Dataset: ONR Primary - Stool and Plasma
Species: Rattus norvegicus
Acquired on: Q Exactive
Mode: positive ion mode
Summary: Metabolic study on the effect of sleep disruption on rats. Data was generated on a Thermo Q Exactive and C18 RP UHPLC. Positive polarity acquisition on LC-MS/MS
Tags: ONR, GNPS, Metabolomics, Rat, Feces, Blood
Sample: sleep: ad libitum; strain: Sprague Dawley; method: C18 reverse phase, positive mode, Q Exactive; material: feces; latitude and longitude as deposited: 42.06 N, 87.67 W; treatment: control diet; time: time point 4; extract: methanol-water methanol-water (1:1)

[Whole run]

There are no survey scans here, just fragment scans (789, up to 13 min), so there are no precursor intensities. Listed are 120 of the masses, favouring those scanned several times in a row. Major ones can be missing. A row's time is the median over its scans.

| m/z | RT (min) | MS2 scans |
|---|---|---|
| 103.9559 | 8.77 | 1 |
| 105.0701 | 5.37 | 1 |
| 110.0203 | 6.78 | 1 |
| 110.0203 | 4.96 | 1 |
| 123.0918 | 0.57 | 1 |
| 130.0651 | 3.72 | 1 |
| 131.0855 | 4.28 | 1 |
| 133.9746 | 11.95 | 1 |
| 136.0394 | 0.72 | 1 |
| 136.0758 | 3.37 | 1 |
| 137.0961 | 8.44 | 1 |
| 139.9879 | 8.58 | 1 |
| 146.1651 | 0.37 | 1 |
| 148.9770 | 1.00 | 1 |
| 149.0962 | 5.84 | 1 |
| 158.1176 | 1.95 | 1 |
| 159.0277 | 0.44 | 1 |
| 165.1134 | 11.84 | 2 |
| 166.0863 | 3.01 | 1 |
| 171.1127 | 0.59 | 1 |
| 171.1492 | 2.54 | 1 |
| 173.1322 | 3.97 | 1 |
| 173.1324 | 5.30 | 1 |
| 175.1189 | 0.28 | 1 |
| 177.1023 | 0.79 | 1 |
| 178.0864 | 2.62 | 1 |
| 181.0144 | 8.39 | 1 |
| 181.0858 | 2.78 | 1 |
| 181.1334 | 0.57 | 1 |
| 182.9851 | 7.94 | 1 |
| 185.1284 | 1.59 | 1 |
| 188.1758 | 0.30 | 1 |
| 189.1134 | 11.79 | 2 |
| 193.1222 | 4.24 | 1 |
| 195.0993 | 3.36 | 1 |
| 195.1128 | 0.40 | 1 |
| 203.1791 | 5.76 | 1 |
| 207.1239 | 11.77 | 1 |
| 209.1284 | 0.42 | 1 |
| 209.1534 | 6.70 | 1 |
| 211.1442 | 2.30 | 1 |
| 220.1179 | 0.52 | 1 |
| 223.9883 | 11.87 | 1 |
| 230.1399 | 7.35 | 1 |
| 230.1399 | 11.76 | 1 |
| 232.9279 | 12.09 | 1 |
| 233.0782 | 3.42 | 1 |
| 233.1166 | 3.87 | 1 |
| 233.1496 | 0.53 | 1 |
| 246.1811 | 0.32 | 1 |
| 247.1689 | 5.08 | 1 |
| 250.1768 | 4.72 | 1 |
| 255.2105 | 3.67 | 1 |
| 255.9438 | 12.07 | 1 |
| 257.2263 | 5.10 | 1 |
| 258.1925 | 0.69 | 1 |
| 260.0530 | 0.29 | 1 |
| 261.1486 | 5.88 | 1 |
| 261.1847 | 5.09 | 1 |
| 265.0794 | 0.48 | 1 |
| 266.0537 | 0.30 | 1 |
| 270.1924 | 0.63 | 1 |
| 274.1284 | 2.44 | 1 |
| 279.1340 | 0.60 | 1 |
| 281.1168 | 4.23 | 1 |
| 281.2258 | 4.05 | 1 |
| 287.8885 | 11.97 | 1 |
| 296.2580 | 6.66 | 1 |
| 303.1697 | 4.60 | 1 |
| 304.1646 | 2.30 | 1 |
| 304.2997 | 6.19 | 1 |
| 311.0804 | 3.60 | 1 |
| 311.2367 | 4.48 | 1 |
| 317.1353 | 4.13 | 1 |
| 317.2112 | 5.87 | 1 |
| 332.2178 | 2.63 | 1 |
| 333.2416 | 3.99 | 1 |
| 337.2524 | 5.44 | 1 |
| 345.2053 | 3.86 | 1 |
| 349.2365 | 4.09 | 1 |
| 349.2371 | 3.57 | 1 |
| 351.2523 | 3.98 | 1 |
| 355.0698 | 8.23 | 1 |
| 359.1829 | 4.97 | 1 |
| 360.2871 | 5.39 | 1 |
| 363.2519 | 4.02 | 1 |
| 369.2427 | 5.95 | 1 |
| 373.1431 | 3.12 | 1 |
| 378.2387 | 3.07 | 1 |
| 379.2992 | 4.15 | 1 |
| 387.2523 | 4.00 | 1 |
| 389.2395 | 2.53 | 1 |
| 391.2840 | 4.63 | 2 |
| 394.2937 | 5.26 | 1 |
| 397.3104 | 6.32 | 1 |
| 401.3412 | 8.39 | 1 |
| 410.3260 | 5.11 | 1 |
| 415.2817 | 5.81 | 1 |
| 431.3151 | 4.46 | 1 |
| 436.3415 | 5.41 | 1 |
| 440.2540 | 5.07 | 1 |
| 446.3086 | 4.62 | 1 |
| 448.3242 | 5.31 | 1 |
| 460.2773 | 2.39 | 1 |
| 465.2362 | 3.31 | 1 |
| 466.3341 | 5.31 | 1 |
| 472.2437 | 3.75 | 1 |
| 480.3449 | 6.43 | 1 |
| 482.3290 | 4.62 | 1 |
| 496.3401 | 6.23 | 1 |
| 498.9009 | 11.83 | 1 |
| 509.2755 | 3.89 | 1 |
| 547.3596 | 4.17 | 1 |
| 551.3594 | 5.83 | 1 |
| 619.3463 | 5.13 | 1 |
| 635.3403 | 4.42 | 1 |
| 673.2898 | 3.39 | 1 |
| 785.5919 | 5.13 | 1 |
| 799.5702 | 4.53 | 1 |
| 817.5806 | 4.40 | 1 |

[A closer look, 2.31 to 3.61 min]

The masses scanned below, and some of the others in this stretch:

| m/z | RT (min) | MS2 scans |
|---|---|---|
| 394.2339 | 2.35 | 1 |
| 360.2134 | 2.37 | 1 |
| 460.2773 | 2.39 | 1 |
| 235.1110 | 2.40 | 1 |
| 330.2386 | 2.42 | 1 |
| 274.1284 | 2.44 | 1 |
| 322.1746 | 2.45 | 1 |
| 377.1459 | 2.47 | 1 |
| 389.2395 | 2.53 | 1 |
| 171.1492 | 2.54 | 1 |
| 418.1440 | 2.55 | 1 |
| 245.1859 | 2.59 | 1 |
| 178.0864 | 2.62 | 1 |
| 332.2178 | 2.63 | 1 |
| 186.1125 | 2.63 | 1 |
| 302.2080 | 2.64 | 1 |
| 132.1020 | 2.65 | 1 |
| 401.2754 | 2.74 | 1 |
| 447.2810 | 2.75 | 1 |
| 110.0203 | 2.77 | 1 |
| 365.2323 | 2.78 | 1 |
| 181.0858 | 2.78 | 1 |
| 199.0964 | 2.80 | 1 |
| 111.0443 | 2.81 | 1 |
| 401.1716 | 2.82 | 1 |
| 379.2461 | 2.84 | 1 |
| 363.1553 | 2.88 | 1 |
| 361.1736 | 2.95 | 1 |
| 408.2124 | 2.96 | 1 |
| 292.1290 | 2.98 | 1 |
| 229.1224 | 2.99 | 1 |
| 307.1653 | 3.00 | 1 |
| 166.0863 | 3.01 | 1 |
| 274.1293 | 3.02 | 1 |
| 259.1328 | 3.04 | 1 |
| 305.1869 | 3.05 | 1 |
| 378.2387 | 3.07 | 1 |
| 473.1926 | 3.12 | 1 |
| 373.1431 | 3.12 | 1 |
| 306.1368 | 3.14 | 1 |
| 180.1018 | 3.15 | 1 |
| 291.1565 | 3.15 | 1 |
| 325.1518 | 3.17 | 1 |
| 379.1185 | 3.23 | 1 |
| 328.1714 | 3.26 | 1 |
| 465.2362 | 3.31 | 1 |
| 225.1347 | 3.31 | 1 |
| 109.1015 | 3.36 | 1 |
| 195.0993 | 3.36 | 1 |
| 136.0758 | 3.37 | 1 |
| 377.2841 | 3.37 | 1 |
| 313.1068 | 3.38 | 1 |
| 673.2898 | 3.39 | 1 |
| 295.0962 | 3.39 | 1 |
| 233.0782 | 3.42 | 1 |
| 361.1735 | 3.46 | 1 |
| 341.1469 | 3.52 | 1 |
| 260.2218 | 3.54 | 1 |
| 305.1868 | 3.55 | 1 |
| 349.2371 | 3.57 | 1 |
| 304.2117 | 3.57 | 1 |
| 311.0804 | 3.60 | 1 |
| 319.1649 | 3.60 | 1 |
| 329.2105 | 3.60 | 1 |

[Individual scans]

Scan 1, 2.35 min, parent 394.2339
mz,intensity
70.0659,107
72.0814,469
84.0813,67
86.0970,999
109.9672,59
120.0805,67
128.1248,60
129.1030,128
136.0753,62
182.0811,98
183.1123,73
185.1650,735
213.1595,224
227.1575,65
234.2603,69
Ion C20H32N3O5+, likely [M+H]+ of C20H31N3O5; structure open. (p = 0.98).
Peak formulas, by exact mass: 70.0659 C4H8N+; 72.0814 C4H10N+; 84.0813 C5H10N+; 86.0970 C5H12N+; 120.0805 C8H10N+; 129.1030 C6H13N2O+; 136.0753 C8H10NO+; 182.0811 C9H12NO3+; 183.1123 C9H15N2O2+; 185.1650 C10H21N2O+; 213.1595 C11H21N2O2+
Ranked candidates for C20H31N3O5 [M+H]+: Ile-Val-Tyr, CCC(C)C(N)C(=O)NC(C(=O)NC(Cc1ccc(O)cc1)C(=O)O)C(C)C: 6%; Val-Ile-Tyr, CCC(C)C(NC(=O)C(N)C(C)C)C(=O)NC(Cc1ccc(O)cc1)C(=O)O: 5%; not listed: 89%

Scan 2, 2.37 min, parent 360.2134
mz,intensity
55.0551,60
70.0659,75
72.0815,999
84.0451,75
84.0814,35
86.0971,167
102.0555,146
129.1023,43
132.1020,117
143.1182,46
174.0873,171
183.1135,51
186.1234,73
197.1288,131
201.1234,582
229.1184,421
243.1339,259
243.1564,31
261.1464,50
Ion C16H30N3O6+, likely [M+H]+ of C16H29N3O6; structure open. (p = 0.99).
Peak formulas, by exact mass: 55.0551 C4H7+; 70.0659 C4H8N+; 72.0815 C4H10N+; 84.0451 C4H6NO+; 86.0971 C5H12N+; 102.0555 C4H8NO2+; 129.1023 C6H13N2O+; 132.1020 C6H14NO2+; 143.1182 C7H15N2O+; 174.0873 C6H12N3O3+; 183.1135 C9H15N2O2+; 186.1234 C8H16N3O2+; 197.1288 C10H17N2O2+; 201.1234 C9H17N2O3+; 229.1184 C10H17N2O4+; 243.1339 C11H19N2O4+

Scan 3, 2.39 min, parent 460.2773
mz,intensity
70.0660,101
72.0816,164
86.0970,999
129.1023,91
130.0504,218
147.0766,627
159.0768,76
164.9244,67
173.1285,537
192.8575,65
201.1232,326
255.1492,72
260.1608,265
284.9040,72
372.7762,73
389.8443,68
Ion C20H38N5O7+, likely [M+H]+ of C20H37N5O7; structure open. (p = 0.83).
Peak formulas, by exact mass: 70.0660 C4H8N+; 72.0816 C4H10N+; 86.0970 C5H12N+; 129.1023 C6H13N2O+; 130.0504 C5H8NO3+; 147.0766 C5H11N2O3+; 159.0768 C6H11N2O3+; 173.1285 C8H17N2O2+; 201.1232 C9H17N2O3+; 260.1608 C11H22N3O4+

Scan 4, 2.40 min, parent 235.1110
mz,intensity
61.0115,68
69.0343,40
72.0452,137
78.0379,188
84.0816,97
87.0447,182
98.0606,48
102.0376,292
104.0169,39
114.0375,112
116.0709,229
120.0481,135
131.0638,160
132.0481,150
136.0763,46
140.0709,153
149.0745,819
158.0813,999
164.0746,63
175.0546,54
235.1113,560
Ion C9H19N2O3S+, likely [M+H]+ of C9H18N2O3S; structure open. (p = 0.95).
Peak formulas, by exact mass: 61.0115 C2H5S+; 72.0452 C3H6NO+; 78.0379 C2H8NS+; 84.0816 C5H10N+; 87.0447 C4H7O2+; 98.0606 C5H8NO+; 102.0376 C4H8NS+; 114.0375 C5H8NS+; 116.0709 C5H10NO2+; 120.0481 C4H10NOS+; 131.0638 C5H11N2S+; 132.0481 C5H10NOS+; 136.0763 C8H10NO+; 140.0709 C7H10NO2+; 149.0745 C5H13N2OS+ (loss of C4H6O2); 158.0813 C7H12NO3+ (loss of C2H7NS); 164.0746 C6H14NO2S+ (loss of C3H5NO); 175.0546 C6H11N2O2S+ (loss of C3H8O); 235.1113 C9H19N2O3S+ precursor
Ranked candidates for C9H18N2O3S [M+H]+: CC(O)CC(=O)NCCC(=O)NCCS (in silico): 13%; not listed: 87%

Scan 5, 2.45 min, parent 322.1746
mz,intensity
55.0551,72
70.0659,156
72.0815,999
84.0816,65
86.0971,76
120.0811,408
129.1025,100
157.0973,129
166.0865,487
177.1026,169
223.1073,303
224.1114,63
[M+H]+ of C16H23N3O4; a weak lead is Val-Gly-Phe, CC(C)C(N)C(=O)NCC(=O)NC(Cc1ccccc1)C(=O)O or something close to it. (p = 0.66).
Peak formulas, by exact mass: 55.0551 C4H7+; 70.0659 C4H8N+; 72.0815 C4H10N+; 84.0816 C5H10N+; 86.0971 C5H12N+; 120.0811 C8H10N+; 129.1025 C6H13N2O+; 157.0973 C7H13N2O2+; 166.0865 C9H12NO2+; 177.1026 C10H13N2O+

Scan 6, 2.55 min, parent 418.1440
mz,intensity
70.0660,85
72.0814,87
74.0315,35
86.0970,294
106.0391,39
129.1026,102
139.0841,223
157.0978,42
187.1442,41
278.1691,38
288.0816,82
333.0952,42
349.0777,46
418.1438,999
By mass alone: 157.0978 C7H13N2O2+, 129.1026 C6H13N2O+, 86.0970 C5H12N+, 72.0814 C4H10N+. No formula scored well. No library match.

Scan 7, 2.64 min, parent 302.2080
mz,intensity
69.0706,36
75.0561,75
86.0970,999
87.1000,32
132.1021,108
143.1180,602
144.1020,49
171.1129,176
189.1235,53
Ion C14H28N3O4+, likely [M+H]+ of C14H27N3O4; structure open. (p = 0.99).
Peak formulas, by exact mass: 75.0561 C2H7N2O+; 86.0970 C5H12N+; 132.1021 C6H14NO2+; 143.1180 C7H15N2O+; 144.1020 C7H14NO2+; 171.1129 C8H15N2O2+; 189.1235 C8H17N2O3+
Ranked candidates for C14H27N3O4 [M+H]+: Gly-Ile-Ile, CCC(C)C(NC(=O)C(NC(=O)CN)C(C)CC)C(=O)O: 17%; Gly-Leu-Ile, CCC(C)C(NC(=O)C(CC(C)C)NC(=O)CN)C(=O)O: 5%; Gly-Ile-Leu, CCC(C)C(NC(=O)CN)C(=O)NC(CC(C)C)C(=O)O: 4%; not listed: 74%

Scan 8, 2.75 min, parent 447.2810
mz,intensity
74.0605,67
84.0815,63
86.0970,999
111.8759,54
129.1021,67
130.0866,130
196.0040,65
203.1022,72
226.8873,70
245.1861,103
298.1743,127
By mass alone: 130.0866 C6H12NO2+, 86.0970 C5H12N+, 84.0815 C5H10N+, 74.0605 C3H8NO+. Ranked ion formulas (unconfirmed): C20H39N4O7+ 0.28. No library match.

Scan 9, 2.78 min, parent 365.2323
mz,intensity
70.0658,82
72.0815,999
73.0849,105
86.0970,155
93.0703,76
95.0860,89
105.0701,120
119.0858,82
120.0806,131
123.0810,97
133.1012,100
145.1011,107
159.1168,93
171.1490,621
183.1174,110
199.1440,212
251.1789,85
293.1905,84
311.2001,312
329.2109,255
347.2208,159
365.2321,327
By mass alone: 159.1168 C12H15+, 145.1011 C11H13+, 133.1012 C10H13+, 123.0810 C8H11O+, 120.0806 C8H10N+, 119.0858 C9H11+, 105.0701 C8H9+, 95.0860 C7H11+, 93.0703 C7H9+, 86.0970 C5H12N+, 72.0815 C4H10N+, 70.0658 C4H8N+. No formula scored well. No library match.

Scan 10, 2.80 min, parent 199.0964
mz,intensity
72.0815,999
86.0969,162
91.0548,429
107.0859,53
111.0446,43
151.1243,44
By mass alone: 107.0859 C8H11+, 91.0548 C7H7+. No formula scored well. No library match.

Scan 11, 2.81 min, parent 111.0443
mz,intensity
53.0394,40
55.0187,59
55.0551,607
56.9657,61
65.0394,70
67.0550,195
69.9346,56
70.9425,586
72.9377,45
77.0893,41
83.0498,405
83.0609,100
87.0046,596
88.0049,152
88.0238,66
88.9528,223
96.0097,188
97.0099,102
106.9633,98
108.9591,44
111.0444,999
Ion formula C6H7O2+; adduct and structure open.

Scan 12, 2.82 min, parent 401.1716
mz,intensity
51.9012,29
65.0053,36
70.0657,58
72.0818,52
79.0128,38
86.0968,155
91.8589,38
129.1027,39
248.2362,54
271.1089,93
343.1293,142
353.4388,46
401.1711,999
By mass alone: 129.1027 C6H13N2O+, 86.0968 C5H12N+, 70.0657 C4H8N+. Ranked ion formulas (unconfirmed): C21H25N2O6+ 0.13. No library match.

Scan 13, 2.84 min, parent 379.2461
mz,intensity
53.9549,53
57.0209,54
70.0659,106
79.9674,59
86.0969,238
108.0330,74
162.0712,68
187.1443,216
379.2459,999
By mass alone: 86.0969 C5H12N+, 70.0659 C4H8N+. No formula scored well. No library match.

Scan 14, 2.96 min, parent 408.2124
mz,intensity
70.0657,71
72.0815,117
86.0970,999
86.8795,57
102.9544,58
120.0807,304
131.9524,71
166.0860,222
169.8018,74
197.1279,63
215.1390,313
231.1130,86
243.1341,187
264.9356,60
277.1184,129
[M+H]+ of C20H29N3O6; a weak lead is Ile-Glu-Phe, CCC(C)C(N)C(=O)NC(CCC(=O)O)C(=O)NC(Cc1ccccc1)C(=O)O or something close to it. (p = 0.52).
Peak formulas, by exact mass: 70.0657 C4H8N+; 72.0815 C4H10N+; 86.0970 C5H12N+; 120.0807 C8H10N+; 166.0860 C9H12NO2+; 215.1390 C10H19N2O3+; 231.1130 C13H15N2O2+; 243.1341 C11H19N2O4+; 277.1184 C14H17N2O4+
Ranked candidates for C20H29N3O6 [M+H]+: Ile-Glu-Phe, CCC(C)C(N)C(=O)NC(CCC(=O)O)C(=O)NC(Cc1ccccc1)C(=O)O: 34%; Leu-Glu-Phe, CC(C)CC(N)C(=O)NC(CCC(=O)O)C(=O)NC(Cc1ccccc1)C(=O)O: 9%; Glu-Ile-Phe, CCC(C)C(NC(=O)C(N)CCC(=O)O)C(=O)NC(Cc1ccccc1)C(=O)O: 4%; not listed: 53%

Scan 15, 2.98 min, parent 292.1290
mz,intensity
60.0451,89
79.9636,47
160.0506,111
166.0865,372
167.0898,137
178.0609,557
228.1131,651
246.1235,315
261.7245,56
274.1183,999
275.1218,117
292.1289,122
Ion C14H18N3O4+, likely [M+H]+ of C14H17N3O4; structure open. (p = 0.88).
Peak formulas, by exact mass: 60.0451 C2H6NO+; 160.0506 C8H6N3O+; 166.0865 C9H12NO2+; 178.0609 C8H8N3O2+; 228.1131 C13H14N3O+ (loss of CH2O2 + H2O); 246.1235 C13H16N3O2+ (loss of CH2O2); 274.1183 C14H16N3O3+ (loss of H2O); 292.1289 C14H18N3O4+ precursor

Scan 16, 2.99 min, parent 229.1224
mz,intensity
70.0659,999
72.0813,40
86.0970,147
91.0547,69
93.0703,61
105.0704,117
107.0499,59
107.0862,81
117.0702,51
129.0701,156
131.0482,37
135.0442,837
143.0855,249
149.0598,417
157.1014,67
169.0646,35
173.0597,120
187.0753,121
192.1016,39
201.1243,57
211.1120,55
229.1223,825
Losses from the precursor: C3H6 to 187.0753, C4H8 to 173.0597. By mass alone: 157.1014 C12H13+, 143.0855 C11H11+, 129.0701 C10H9+, 117.0702 C9H9+, 107.0862 C8H11+, 107.0499 C7H7O+, 105.0704 C8H9+, 93.0703 C7H9+, 91.0547 C7H7+, 86.0970 C5H12N+, 70.0659 C4H8N+. No formula scored well. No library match.

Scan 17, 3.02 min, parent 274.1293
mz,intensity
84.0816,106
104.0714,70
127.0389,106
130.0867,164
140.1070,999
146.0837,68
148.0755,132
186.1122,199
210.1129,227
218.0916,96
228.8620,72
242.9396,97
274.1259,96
Losses from the precursor: CH2O2 + H2O to 210.1129. By mass alone: 140.1070 C8H14NO+, 130.0867 C6H12NO2+, 127.0389 C6H7O3+, 104.0714 C4H10NO2+, 84.0816 C5H10N+. Ranked ion formulas (unconfirmed): C12H20NO6+ 0.14. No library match.

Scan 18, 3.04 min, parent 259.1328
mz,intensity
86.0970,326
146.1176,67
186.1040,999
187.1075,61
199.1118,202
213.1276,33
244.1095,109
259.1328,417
Losses from the precursor: C2H4O2 to 199.1118. By mass alone: 86.0970 C5H12N+. No formula scored well. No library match.

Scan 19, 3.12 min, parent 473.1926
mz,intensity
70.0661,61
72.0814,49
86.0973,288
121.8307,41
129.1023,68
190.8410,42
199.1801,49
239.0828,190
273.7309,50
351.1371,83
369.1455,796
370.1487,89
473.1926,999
By mass alone: 129.1023 C6H13N2O+, 72.0814 C4H10N+. No formula scored well. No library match.

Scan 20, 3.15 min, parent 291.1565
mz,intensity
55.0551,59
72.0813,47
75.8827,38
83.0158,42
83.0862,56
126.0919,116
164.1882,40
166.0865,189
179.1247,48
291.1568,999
By mass alone: 126.0919 C7H12NO+, 83.0862 C6H11+, 72.0813 C4H10N+. No formula scored well. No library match.

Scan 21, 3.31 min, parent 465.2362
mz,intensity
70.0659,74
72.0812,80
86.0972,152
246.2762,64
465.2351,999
Ion C25H34N2NaO5+, likely [M+Na]+ of C25H34N2O5; structure open. Another ion of the same compound would help confirm this. (p = 0.73).
Peak formulas, by exact mass: 70.0659 C4H8N+; 72.0812 C4H10N+; 86.0972 C5H12N+; 465.2351 C25H34N2NaO5+ precursor

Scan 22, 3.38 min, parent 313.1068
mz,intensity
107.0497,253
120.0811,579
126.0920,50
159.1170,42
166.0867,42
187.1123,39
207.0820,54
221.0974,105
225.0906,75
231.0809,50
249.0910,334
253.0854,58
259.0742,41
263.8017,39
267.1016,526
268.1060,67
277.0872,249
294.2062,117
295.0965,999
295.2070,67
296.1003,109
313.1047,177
Losses from the precursor: H2O to 295.0965, 2 H2O to 277.0872, CH2O2 to 267.1016, CH2O2 + H2O to 249.0910. By mass alone: 126.0920 C7H12NO+, 120.0811 C8H10N+, 107.0497 C7H7O+. No formula scored well. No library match.

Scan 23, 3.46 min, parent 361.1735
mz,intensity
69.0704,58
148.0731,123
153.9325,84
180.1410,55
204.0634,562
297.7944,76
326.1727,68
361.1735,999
Tentative composition C17H26N2NaO5+. A better scan would help confirm this. (p = 0.72).
Peak formulas, by exact mass: 69.0704 C5H9+; 148.0731 C7H11NNaO+; 204.0634 C9H11NNaO3+; 361.1735 C17H26N2NaO5+ precursor

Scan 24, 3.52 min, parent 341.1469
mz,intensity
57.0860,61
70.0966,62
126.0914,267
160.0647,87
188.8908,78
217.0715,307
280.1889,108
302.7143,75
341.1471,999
Tentative composition C17H22N2NaO4+. (p = 0.50).
Peak formulas, by exact mass: 126.0914 C7H12NO+; 217.0715 C10H12NNaO3+•; 341.1471 C17H22N2NaO4+ precursor

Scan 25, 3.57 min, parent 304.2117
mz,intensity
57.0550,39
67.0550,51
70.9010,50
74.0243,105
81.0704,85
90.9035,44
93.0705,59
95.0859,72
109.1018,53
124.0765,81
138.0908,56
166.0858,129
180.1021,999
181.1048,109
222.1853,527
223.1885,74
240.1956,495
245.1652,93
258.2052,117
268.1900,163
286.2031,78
Tentative composition C15H30NO5+. This spectrum alone may not be enough to confirm it.

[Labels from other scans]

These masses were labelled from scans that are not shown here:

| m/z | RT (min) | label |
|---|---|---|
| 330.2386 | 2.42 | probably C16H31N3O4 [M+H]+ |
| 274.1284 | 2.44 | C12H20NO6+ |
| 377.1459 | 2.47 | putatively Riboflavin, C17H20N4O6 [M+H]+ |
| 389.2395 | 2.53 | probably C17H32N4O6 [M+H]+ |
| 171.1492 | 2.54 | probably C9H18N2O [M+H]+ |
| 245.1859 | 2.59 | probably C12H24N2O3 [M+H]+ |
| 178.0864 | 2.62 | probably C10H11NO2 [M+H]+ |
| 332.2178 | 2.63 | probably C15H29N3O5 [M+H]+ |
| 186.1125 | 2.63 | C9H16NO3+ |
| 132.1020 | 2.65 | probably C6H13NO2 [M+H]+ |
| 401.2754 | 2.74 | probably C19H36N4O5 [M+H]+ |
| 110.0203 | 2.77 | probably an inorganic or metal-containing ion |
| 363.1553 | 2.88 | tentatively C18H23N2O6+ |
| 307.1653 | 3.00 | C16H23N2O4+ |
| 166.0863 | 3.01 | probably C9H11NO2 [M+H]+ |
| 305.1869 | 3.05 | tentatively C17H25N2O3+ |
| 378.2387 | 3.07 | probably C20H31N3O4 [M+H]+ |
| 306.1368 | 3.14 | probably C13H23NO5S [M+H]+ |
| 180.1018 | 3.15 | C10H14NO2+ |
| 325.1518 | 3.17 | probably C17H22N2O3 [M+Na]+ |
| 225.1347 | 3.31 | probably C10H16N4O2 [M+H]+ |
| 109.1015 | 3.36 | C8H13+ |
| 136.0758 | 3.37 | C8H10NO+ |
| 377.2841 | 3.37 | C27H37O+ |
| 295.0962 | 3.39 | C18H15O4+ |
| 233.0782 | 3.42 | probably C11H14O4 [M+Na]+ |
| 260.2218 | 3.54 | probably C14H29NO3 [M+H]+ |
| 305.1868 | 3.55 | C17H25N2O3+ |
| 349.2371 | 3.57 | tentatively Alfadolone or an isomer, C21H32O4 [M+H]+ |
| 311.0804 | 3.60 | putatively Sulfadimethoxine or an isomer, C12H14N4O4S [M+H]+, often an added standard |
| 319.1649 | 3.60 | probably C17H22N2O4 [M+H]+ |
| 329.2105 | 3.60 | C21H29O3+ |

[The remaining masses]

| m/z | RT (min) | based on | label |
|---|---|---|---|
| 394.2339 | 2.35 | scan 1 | probably C20H31N3O5 [M+H]+ |
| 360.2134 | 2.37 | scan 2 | probably C16H29N3O6 [M+H]+ |
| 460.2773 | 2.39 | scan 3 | probably C20H37N5O7 [M+H]+ |
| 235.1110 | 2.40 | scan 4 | probably C9H18N2O3S [M+H]+ |
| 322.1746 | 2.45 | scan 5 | tentatively Val-Gly-Phe or an isomer, C16H23N3O4 [M+H]+ |
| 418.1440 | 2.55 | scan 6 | no label |
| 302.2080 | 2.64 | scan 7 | probably C14H27N3O4 [M+H]+ |
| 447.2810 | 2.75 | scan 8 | no label |
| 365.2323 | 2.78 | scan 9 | no label |
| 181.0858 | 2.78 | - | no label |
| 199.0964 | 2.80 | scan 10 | no label |
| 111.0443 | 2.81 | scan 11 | probably C6H7O2+ |
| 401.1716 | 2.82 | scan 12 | no label |
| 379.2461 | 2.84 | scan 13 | no label |
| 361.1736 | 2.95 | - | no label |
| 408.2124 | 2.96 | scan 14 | tentatively Ile-Glu-Phe or an isomer, C20H29N3O6 [M+H]+ |
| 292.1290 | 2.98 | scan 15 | probably C14H17N3O4 [M+H]+ |
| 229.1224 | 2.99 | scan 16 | no label |
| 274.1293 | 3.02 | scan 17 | no label |
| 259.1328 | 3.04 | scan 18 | no label |
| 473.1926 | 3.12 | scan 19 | no label |
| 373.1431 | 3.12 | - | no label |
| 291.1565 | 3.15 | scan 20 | no label |
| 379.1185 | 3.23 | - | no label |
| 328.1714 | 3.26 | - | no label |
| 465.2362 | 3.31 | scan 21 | probably C25H34N2O5 [M+Na]+ |
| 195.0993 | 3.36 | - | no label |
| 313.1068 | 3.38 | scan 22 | no label |
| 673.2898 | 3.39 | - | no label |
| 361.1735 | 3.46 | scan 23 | tentatively C17H26N2NaO5+ |
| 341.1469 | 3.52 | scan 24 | tentatively C17H22N2NaO4+ |
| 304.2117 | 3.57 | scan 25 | tentatively C15H30NO5+ |